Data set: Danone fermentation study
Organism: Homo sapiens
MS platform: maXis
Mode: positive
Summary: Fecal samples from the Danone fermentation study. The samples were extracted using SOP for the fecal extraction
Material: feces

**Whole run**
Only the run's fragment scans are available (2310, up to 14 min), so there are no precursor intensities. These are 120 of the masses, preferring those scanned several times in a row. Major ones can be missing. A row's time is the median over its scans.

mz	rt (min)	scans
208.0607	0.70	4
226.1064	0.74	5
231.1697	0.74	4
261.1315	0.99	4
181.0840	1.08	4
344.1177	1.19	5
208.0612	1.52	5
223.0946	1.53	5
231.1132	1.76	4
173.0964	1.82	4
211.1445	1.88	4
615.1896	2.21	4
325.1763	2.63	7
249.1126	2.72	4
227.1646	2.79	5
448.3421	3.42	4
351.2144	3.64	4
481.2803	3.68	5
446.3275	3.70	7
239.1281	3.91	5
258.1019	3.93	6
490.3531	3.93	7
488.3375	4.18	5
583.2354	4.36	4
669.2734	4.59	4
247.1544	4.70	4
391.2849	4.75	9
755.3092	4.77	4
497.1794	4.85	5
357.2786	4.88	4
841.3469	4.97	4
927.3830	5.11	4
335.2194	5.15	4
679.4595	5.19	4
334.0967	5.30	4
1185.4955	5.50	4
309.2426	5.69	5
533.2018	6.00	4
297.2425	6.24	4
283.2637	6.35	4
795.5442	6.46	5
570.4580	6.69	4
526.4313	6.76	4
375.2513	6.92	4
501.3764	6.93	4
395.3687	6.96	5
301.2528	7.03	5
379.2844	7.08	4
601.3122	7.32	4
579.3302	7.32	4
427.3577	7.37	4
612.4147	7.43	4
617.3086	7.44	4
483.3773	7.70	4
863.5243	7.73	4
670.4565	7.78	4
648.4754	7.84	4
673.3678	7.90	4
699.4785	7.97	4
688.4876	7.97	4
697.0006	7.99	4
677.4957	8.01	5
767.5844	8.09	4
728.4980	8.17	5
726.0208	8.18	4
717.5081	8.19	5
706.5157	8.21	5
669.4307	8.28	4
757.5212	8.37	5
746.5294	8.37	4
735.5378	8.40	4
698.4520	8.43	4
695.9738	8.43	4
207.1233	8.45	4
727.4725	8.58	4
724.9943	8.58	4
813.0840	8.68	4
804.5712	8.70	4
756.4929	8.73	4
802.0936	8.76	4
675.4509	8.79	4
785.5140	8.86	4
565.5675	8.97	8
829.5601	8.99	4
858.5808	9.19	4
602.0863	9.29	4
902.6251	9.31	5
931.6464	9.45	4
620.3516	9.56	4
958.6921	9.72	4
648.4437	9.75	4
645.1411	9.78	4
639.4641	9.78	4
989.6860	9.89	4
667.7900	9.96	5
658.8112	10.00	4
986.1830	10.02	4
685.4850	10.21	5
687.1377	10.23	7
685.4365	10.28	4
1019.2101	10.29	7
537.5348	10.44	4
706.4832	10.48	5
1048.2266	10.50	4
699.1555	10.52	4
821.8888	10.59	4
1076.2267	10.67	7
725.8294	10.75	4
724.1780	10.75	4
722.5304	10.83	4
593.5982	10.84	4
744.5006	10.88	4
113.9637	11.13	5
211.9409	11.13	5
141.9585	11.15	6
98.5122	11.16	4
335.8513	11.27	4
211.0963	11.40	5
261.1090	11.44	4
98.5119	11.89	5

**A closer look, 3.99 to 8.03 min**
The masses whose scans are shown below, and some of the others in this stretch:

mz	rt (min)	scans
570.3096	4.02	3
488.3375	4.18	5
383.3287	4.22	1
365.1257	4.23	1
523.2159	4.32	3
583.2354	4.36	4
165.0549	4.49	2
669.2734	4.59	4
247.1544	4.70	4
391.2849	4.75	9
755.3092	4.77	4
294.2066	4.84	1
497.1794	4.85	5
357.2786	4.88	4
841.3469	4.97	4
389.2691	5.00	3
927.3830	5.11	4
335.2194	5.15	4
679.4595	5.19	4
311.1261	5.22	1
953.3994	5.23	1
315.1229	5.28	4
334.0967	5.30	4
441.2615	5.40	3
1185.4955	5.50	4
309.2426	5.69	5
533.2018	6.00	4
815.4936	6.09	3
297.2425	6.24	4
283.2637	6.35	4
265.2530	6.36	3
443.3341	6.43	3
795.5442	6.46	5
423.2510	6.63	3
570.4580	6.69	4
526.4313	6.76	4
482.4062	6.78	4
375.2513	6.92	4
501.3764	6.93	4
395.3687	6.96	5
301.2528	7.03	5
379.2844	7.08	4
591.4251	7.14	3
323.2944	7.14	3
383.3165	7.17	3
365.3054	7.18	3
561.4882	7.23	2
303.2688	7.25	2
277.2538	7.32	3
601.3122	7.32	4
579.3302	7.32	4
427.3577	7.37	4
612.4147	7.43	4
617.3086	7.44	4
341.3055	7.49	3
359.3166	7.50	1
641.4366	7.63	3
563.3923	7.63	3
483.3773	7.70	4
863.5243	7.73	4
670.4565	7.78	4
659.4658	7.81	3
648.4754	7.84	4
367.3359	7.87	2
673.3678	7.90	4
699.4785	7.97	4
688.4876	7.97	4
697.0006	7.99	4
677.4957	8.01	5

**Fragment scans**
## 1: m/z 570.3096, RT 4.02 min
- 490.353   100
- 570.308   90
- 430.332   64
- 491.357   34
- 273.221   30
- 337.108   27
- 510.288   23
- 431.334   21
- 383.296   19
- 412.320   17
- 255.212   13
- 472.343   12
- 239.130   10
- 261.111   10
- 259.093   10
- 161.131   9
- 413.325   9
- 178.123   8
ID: Likely formula C29H47NO8S ([M+H]+, ion C29H48NO8S+). Likely class: Steroids and steroid derivatives.
Peaks: 178.123 = C11H16NO+ | 255.212 = C19H27+ | 273.221 = C19H29O+ | 383.296 = C26H39O2+ | 412.320 = C27H42NO2+ | 430.332 = C27H44NO3+ | 472.343 = C29H46NO4+ loss of H2O4S | 490.353 = C29H48NO5+ loss of SO3 | 510.288 = C27H44NO6S+ loss of C2H4O2 | 570.308 = precursor

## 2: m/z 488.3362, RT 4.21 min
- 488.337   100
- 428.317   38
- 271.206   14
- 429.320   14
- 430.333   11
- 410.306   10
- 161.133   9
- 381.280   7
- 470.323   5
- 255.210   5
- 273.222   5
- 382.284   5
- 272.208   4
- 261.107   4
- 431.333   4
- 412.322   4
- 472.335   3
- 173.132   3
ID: Likely formula C29H45NO5 ([M+H]+, ion C29H46NO5+).
Peaks: 161.133 = C12H17+ | 173.132 = C13H17+ | 255.210 = C19H27+ | 271.206 = C19H27O+ | 273.222 = C19H29O+ | 381.280 = C26H37O2+ | 410.306 = C27H40NO2+ loss of C2H6O3 | 412.322 = C27H42NO2+ loss of C2H4O3 | 428.317 = C27H42NO3+ loss of C2H4O2 | 430.333 = C27H44NO3+ loss of C2H2O2 | 488.337 = precursor

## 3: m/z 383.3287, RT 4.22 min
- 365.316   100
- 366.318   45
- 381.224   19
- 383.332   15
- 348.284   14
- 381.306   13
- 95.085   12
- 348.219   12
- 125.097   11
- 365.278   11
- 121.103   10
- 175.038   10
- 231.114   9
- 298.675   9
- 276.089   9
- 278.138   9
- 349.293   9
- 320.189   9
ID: Tentative composition C22H43N2O3+. A better scan would help confirm this.
Peaks: 95.085 = C7H11+ | 125.097 = C8H13O+ | 365.316 = C22H41N2O2+ loss of H2O

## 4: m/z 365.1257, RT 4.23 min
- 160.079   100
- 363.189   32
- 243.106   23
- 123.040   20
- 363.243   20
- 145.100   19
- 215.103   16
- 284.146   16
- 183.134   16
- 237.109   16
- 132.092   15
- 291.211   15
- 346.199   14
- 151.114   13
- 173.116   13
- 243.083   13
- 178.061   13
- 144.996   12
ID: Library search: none. No formula scored well.

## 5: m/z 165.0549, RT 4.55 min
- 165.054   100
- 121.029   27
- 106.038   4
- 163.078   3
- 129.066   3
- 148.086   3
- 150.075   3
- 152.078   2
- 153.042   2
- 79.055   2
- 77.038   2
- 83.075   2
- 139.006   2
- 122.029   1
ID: Composition C9H9O3+; not identified further.
Peaks: 77.038 = C6H5+ loss of C3H4O3 | 79.055 = C6H7+ loss of C3H2O3 | 121.029 = C7H5O2+ loss of C2H4O | 165.054 = precursor

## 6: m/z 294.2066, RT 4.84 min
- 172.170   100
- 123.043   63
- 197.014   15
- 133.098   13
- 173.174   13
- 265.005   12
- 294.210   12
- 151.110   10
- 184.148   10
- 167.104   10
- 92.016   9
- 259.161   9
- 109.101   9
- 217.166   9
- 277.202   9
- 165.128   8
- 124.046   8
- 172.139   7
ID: Likely formula C17H27NO3 ([M+H]+, ion C17H28NO3+).

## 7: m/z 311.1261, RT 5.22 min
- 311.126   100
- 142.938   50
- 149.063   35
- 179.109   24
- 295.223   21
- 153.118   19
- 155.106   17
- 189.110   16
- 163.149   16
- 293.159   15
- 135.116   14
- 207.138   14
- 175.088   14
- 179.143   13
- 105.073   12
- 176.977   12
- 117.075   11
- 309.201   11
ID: Tentative composition C17H20NaO4+. May be an in-source fragment. Much of the strong signal is not assigned to this ion.

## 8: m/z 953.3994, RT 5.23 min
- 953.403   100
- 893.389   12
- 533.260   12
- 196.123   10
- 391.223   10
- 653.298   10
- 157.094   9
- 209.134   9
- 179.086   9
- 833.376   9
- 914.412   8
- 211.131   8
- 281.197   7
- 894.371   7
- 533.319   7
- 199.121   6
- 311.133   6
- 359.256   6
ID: Tentative composition C44H66NaO21+. A better scan would help confirm this.
Peaks: 179.086 = C14H11+ | 211.131 = C10H20NaO3+ | 281.197 = C13H29O6+ | 311.133 = C12H23O9+ | 359.256 = C21H36NaO3+ | 533.260 = C25H41O12+ | 653.298 = C27H50NaO16+ | 833.376 = C37H62NaO19+ | 953.403 = precursor

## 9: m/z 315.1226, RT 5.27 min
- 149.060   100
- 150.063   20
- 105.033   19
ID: [M+H]+ of C18H18O5; best candidate, uncertain: Diethylene glycol dibenzoate, O=C(OCCOCCOC(=O)c1ccccc1)c1ccccc1.
Peaks: 105.033 = C7H5O+ | 149.060 = C9H9O2+
Structure candidates for C18H18O5 [M+H]+, most likely first: 62% Diethylene glycol dibenzoate, O=C(OCCOCCOC(=O)c1ccccc1)c1ccccc1 | 38% not listed

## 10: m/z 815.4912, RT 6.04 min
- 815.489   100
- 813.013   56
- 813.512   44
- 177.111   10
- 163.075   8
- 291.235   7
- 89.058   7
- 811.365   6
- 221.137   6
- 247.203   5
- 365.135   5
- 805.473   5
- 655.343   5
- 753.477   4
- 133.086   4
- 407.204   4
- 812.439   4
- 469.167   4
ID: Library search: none. No formula scored well. Fragments with one fitting formula: 133.086 C6H13O3+.

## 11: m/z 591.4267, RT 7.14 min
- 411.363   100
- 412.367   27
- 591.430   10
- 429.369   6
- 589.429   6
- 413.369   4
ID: Likely formula C35H58O7 ([M+H]+, ion C35H59O7+).
Peaks: 411.363 = C29H47O+ | 591.430 = precursor
Structure candidates for C35H58O7 [M+H]+, most likely first: 47% CCC(CCC(C)C1CCC2C3C(=O)C=C4CC(OC5OC(CO)C(O)C(O)C5O)CCC4(C)C3CCC12C)C(C)C | 53% not listed

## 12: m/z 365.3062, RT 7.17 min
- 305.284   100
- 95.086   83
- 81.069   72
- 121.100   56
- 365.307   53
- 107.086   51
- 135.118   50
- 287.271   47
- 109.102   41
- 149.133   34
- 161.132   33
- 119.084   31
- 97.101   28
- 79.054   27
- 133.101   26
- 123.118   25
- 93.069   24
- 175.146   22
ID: Composition C23H41O3+; not identified further.
Peaks: 79.054 = C6H7+ | 81.069 = C6H9+ | 93.069 = C7H9+ | 95.086 = C7H11+ | 97.101 = C7H13+ | 107.086 = C8H11+ | 109.102 = C8H13+ | 121.100 = C9H13+ | 123.118 = C9H15+ | 133.101 = C10H13+ | 149.133 = C11H17+ | 305.284 = C21H37O+ loss of C2H4O2 | 365.307 = precursor

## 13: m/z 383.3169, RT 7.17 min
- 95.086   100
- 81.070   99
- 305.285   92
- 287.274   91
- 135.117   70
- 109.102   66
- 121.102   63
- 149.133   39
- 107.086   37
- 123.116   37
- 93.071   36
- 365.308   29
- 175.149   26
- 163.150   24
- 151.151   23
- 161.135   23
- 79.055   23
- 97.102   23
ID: Likely formula C23H42O4 ([M+H]+, ion C23H43O4+). Likely class: Fatty Acyls.
Peaks: 79.055 = C6H7+ | 81.070 = C6H9+ | 93.071 = C7H9+ | 95.086 = C7H11+ | 97.102 = C7H13+ | 107.086 = C8H11+ | 109.102 = C8H13+ | 121.102 = C9H13+ | 123.116 = C9H15+ | 135.117 = C10H15+ | 149.133 = C11H17+ | 175.149 = C13H19+ | 287.274 = C21H35+ | 305.285 = C21H37O+ loss of C2H6O3
Structure candidates for C23H42O4 [M+H]+, most likely first: 37% 2,4-dihydroxyhenicosa-12,15-dienyl acetate, CCCCCC=CCC=CCCCCCCCC(O)CC(O)COC(C)=O | 63% not listed

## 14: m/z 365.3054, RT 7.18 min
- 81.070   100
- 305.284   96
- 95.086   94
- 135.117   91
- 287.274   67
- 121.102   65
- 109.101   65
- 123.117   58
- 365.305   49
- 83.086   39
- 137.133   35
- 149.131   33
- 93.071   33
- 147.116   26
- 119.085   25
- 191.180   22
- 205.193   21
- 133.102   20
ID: Appears at about the same time as scan 13, and the two masses fit one molecule, C23H42O4, as [M+H]+ there and [M+H-H2O]+ here. That would make the ion C23H41O3+.
Peaks: 81.070 = C6H9+ | 83.086 = C6H11+ | 95.086 = C7H11+ | 109.101 = C8H13+ | 119.085 = C9H11+ | 121.102 = C9H13+ | 123.117 = C9H15+ | 133.102 = C10H13+ | 135.117 = C10H15+ | 137.133 = C10H17+ | 147.116 = C11H15+ | 191.180 = C14H23+ | 287.274 = C21H35+ loss of C2H6O3 | 305.284 = C21H37O+ loss of C2H4O2 | 365.305 = precursor

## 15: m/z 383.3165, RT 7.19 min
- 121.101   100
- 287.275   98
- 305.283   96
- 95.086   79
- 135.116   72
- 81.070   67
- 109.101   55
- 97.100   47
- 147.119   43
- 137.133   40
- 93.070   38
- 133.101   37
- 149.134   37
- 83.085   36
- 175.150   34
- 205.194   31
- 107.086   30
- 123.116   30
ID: Likely formula C23H42O4 ([M+H]+, ion C23H43O4+). Likely class: Fatty Acyls.
Peaks: 81.070 = C6H9+ | 83.085 = C6H11+ | 93.070 = C7H9+ | 95.086 = C7H11+ | 107.086 = C8H11+ | 109.101 = C8H13+ | 121.101 = C9H13+ | 123.116 = C9H15+ | 133.101 = C10H13+ | 135.116 = C10H15+ | 137.133 = C10H17+ | 205.194 = C15H25+ | 287.275 = C21H35+ | 305.283 = C21H37O+ loss of C2H6O3
Structure candidates for C23H42O4 [M+H]+, most likely first: 37% 2,4-dihydroxyhenicosa-12,15-dienyl acetate, CCCCCC=CCC=CCCCCCCCC(O)CC(O)COC(C)=O | 63% not listed

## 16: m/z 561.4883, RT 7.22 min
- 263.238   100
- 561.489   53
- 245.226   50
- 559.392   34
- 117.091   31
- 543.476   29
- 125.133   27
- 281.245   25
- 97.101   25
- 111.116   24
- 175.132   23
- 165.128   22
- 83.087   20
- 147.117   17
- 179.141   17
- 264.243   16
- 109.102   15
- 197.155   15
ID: Composition C36H65O4+; not identified further. Likely class: Fatty Acyls.
Peaks: 83.087 = C6H11+ | 97.101 = C7H13+ | 111.116 = C8H15+ | 117.091 = C6H13O2+ | 125.133 = C9H17+ | 147.117 = C11H15+ | 165.128 = C11H17O+ | 175.132 = C9H19O3+ | 245.226 = C18H29+ | 263.238 = C18H31O+ | 561.489 = precursor

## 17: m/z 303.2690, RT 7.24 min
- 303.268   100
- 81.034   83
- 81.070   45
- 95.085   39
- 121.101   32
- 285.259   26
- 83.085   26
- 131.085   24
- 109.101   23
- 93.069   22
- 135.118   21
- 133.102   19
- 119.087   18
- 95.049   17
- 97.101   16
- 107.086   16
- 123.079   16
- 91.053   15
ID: Composition C21H35O+; not identified further.
Peaks: 81.034 = C5H5O+ | 81.070 = C6H9+ | 83.085 = C6H11+ | 91.053 = C7H7+ | 93.069 = C7H9+ | 95.049 = C6H7O+ | 95.085 = C7H11+ | 97.101 = C7H13+ | 107.086 = C8H11+ | 109.101 = C8H13+ | 119.087 = C9H11+ | 121.101 = C9H13+ | 131.085 = C10H11+ | 133.102 = C10H13+ | 135.118 = C10H15+ | 285.259 = C21H33+ loss of H2O | 303.268 = precursor
Structure candidates for C21H34O [M+H]+, most likely first: 11% 2-[(8Z,11Z)-heptadeca-8,11-dienyl]furan, CCCCCC=CCC=CCCCCCCCc1ccco1 | 89% not listed

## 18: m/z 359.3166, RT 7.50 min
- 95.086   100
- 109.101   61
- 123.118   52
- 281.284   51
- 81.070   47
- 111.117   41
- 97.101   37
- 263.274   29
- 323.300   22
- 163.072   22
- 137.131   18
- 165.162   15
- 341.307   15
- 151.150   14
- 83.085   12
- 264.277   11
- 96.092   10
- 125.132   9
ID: Likely formula C21H42O4 ([M+H]+, ion C21H43O4+). Likely class: Fatty Acyls.
Peaks: 81.070 = C6H9+ | 83.085 = C6H11+ | 95.086 = C7H11+ | 97.101 = C7H13+ | 109.101 = C8H13+ | 111.117 = C8H15+ | 123.118 = C9H15+ | 125.132 = C9H17+ | 263.274 = C19H35+ | 281.284 = C19H37O+ loss of C2H6O3
Structure candidates for C21H42O4 [M+H]+, most likely first: 15% CCCCCCCCCCCCCCCC(O)CC(O)COC(C)=O (in silico) | 85% not listed

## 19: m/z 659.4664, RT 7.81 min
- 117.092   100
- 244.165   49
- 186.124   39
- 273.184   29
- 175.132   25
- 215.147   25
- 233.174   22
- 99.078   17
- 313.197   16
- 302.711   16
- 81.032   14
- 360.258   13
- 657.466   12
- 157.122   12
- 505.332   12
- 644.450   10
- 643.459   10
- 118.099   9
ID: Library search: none. No formula scored well. Fragments with one fitting formula: 157.122 C9H17O2+.

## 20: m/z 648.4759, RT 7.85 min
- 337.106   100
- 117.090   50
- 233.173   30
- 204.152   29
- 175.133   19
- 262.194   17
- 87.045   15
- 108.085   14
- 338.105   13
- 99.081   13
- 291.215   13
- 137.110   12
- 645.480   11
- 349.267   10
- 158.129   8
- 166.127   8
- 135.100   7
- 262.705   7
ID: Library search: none. No formula scored well. Fragments with one fitting formula: 158.129 C7H16N3O+.

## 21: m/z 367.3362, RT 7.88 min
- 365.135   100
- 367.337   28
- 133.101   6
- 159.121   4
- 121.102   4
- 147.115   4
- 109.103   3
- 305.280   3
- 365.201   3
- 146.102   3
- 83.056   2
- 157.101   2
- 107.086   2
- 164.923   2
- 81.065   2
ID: Composition C27H43+; not identified further. A better scan would help confirm this. Much of the strong signal is not assigned to this ion.

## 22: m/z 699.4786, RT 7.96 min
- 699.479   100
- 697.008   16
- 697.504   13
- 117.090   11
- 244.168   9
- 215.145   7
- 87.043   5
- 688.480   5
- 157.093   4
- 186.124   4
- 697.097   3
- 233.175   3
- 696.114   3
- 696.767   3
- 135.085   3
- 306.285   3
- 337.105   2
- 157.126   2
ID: Tentative composition C40H68NaO8+. Another ion of the same compound would help confirm this.

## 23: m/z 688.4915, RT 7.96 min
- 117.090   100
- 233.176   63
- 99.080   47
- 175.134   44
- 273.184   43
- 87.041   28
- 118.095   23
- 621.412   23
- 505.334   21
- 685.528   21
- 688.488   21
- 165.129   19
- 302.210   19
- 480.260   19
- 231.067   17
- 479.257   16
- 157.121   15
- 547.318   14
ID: Tentative composition C37H71NO8P+.

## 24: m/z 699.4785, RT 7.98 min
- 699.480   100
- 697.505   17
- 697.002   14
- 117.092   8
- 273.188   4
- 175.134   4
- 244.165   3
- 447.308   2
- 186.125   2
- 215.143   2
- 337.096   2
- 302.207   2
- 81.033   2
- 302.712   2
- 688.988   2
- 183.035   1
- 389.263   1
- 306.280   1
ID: Tentative composition C40H68NaO8+. Another ion of the same compound would help confirm this.

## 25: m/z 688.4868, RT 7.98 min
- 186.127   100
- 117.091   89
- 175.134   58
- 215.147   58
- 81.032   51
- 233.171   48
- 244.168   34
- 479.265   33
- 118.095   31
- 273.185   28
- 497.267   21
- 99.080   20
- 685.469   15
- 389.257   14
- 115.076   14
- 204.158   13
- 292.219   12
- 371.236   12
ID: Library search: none. No formula scored well. Fragments with one fitting formula: 117.091 C6H13O2+, 115.076 C6H11O2+.

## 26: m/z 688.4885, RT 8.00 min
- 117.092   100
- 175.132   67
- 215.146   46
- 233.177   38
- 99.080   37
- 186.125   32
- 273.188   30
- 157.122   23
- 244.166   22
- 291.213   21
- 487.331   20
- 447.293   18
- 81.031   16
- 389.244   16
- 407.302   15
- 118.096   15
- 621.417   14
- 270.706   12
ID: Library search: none. No formula scored well. Fragments with one fitting formula: 157.122 C9H17O2+, 99.080 C6H11O+.

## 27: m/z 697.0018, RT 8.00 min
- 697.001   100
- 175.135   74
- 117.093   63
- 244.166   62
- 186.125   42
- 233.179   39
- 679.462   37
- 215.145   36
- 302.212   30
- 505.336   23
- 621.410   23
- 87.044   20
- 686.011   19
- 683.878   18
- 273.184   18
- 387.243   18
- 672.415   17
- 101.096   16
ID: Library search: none. No formula scored well. Fragments with one fitting formula: 101.096 C6H13O+, 87.044 C4H7O2+.

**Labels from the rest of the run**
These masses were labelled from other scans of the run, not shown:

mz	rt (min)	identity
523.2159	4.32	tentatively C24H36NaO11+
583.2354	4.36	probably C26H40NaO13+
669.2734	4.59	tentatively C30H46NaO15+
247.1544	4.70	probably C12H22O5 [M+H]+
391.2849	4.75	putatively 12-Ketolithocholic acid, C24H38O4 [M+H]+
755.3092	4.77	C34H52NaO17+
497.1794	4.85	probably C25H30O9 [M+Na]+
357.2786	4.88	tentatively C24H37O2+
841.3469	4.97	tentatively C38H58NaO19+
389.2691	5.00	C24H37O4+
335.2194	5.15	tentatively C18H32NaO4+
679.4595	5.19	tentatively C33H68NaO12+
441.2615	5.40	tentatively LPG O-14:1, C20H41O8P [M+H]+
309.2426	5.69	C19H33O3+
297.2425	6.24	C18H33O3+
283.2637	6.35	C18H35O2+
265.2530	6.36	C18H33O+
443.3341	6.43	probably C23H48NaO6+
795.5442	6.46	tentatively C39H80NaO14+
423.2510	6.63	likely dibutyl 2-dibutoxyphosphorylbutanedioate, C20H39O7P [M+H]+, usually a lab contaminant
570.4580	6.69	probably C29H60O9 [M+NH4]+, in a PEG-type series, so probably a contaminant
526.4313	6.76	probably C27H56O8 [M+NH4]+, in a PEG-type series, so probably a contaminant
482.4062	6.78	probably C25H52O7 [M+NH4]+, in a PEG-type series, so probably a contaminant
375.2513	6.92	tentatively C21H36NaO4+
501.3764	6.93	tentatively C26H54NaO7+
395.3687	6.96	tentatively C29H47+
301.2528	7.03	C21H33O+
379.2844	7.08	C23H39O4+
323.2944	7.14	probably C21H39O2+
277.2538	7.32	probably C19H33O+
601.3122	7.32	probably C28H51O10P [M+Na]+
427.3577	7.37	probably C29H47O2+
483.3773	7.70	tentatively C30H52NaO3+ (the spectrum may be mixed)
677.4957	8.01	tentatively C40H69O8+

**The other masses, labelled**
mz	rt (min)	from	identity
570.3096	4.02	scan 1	probably C29H47NO8S [M+H]+
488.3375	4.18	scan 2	probably C29H45NO5 [M+H]+
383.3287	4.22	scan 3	tentatively C22H43N2O3+
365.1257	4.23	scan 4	unlabelled
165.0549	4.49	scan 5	C9H9O3+
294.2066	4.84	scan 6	probably C17H27NO3 [M+H]+
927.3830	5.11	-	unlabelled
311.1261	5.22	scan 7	tentatively C17H20NaO4+ (the spectrum may be mixed)
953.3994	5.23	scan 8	tentatively C44H66NaO21+
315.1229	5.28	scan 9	tentatively Diethylene glycol dibenzoate, C18H18O5 [M+H]+, usually a lab contaminant
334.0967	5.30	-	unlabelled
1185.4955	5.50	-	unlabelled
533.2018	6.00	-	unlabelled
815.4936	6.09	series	probably an ethoxylated polymer, one of a series 44.026 Da apart in neutral mass
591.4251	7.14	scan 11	probably C35H58O7 [M+H]+
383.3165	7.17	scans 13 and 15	probably C23H42O4 [M+H]+
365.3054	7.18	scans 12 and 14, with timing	probably [M+H-H2O]+ of the molecule that gives 383.3165 (C23H42O4)
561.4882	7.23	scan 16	C36H65O4+
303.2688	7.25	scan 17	C21H35O+
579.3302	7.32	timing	probably [M+H]+ of the molecule that gives 601.3122 (C28H51O10P)
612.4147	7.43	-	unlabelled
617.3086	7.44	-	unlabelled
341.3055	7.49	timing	probably [M+H-H2O]+ of the molecule that gives 359.3166 (C21H42O4)
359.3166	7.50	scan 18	probably C21H42O4 [M+H]+
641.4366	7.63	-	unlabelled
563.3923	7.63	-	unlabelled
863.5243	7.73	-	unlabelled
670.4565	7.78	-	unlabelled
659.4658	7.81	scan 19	unlabelled
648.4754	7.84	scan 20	unlabelled
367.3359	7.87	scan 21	probably C27H43+ (the spectrum may be mixed)
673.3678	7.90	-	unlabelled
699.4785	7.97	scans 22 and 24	tentatively C40H68NaO8+
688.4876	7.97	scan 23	tentatively C37H71NO8P+
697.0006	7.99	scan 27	unlabelled

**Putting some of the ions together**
- At 7.17 min, 2 masses probably come from one molecule, C23H42O4: 383.3165 [M+H]+ and 365.3054 [M+H-H2O]+.
- At 7.32 min, 2 masses probably come from one molecule, C28H51O10P: 601.3122 [M+Na]+ and 579.3302 [M+H]+.
- At 7.50 min, 2 masses probably come from one molecule, C21H42O4: 359.3166 [M+H]+ and 341.3055 [M+H-H2O]+.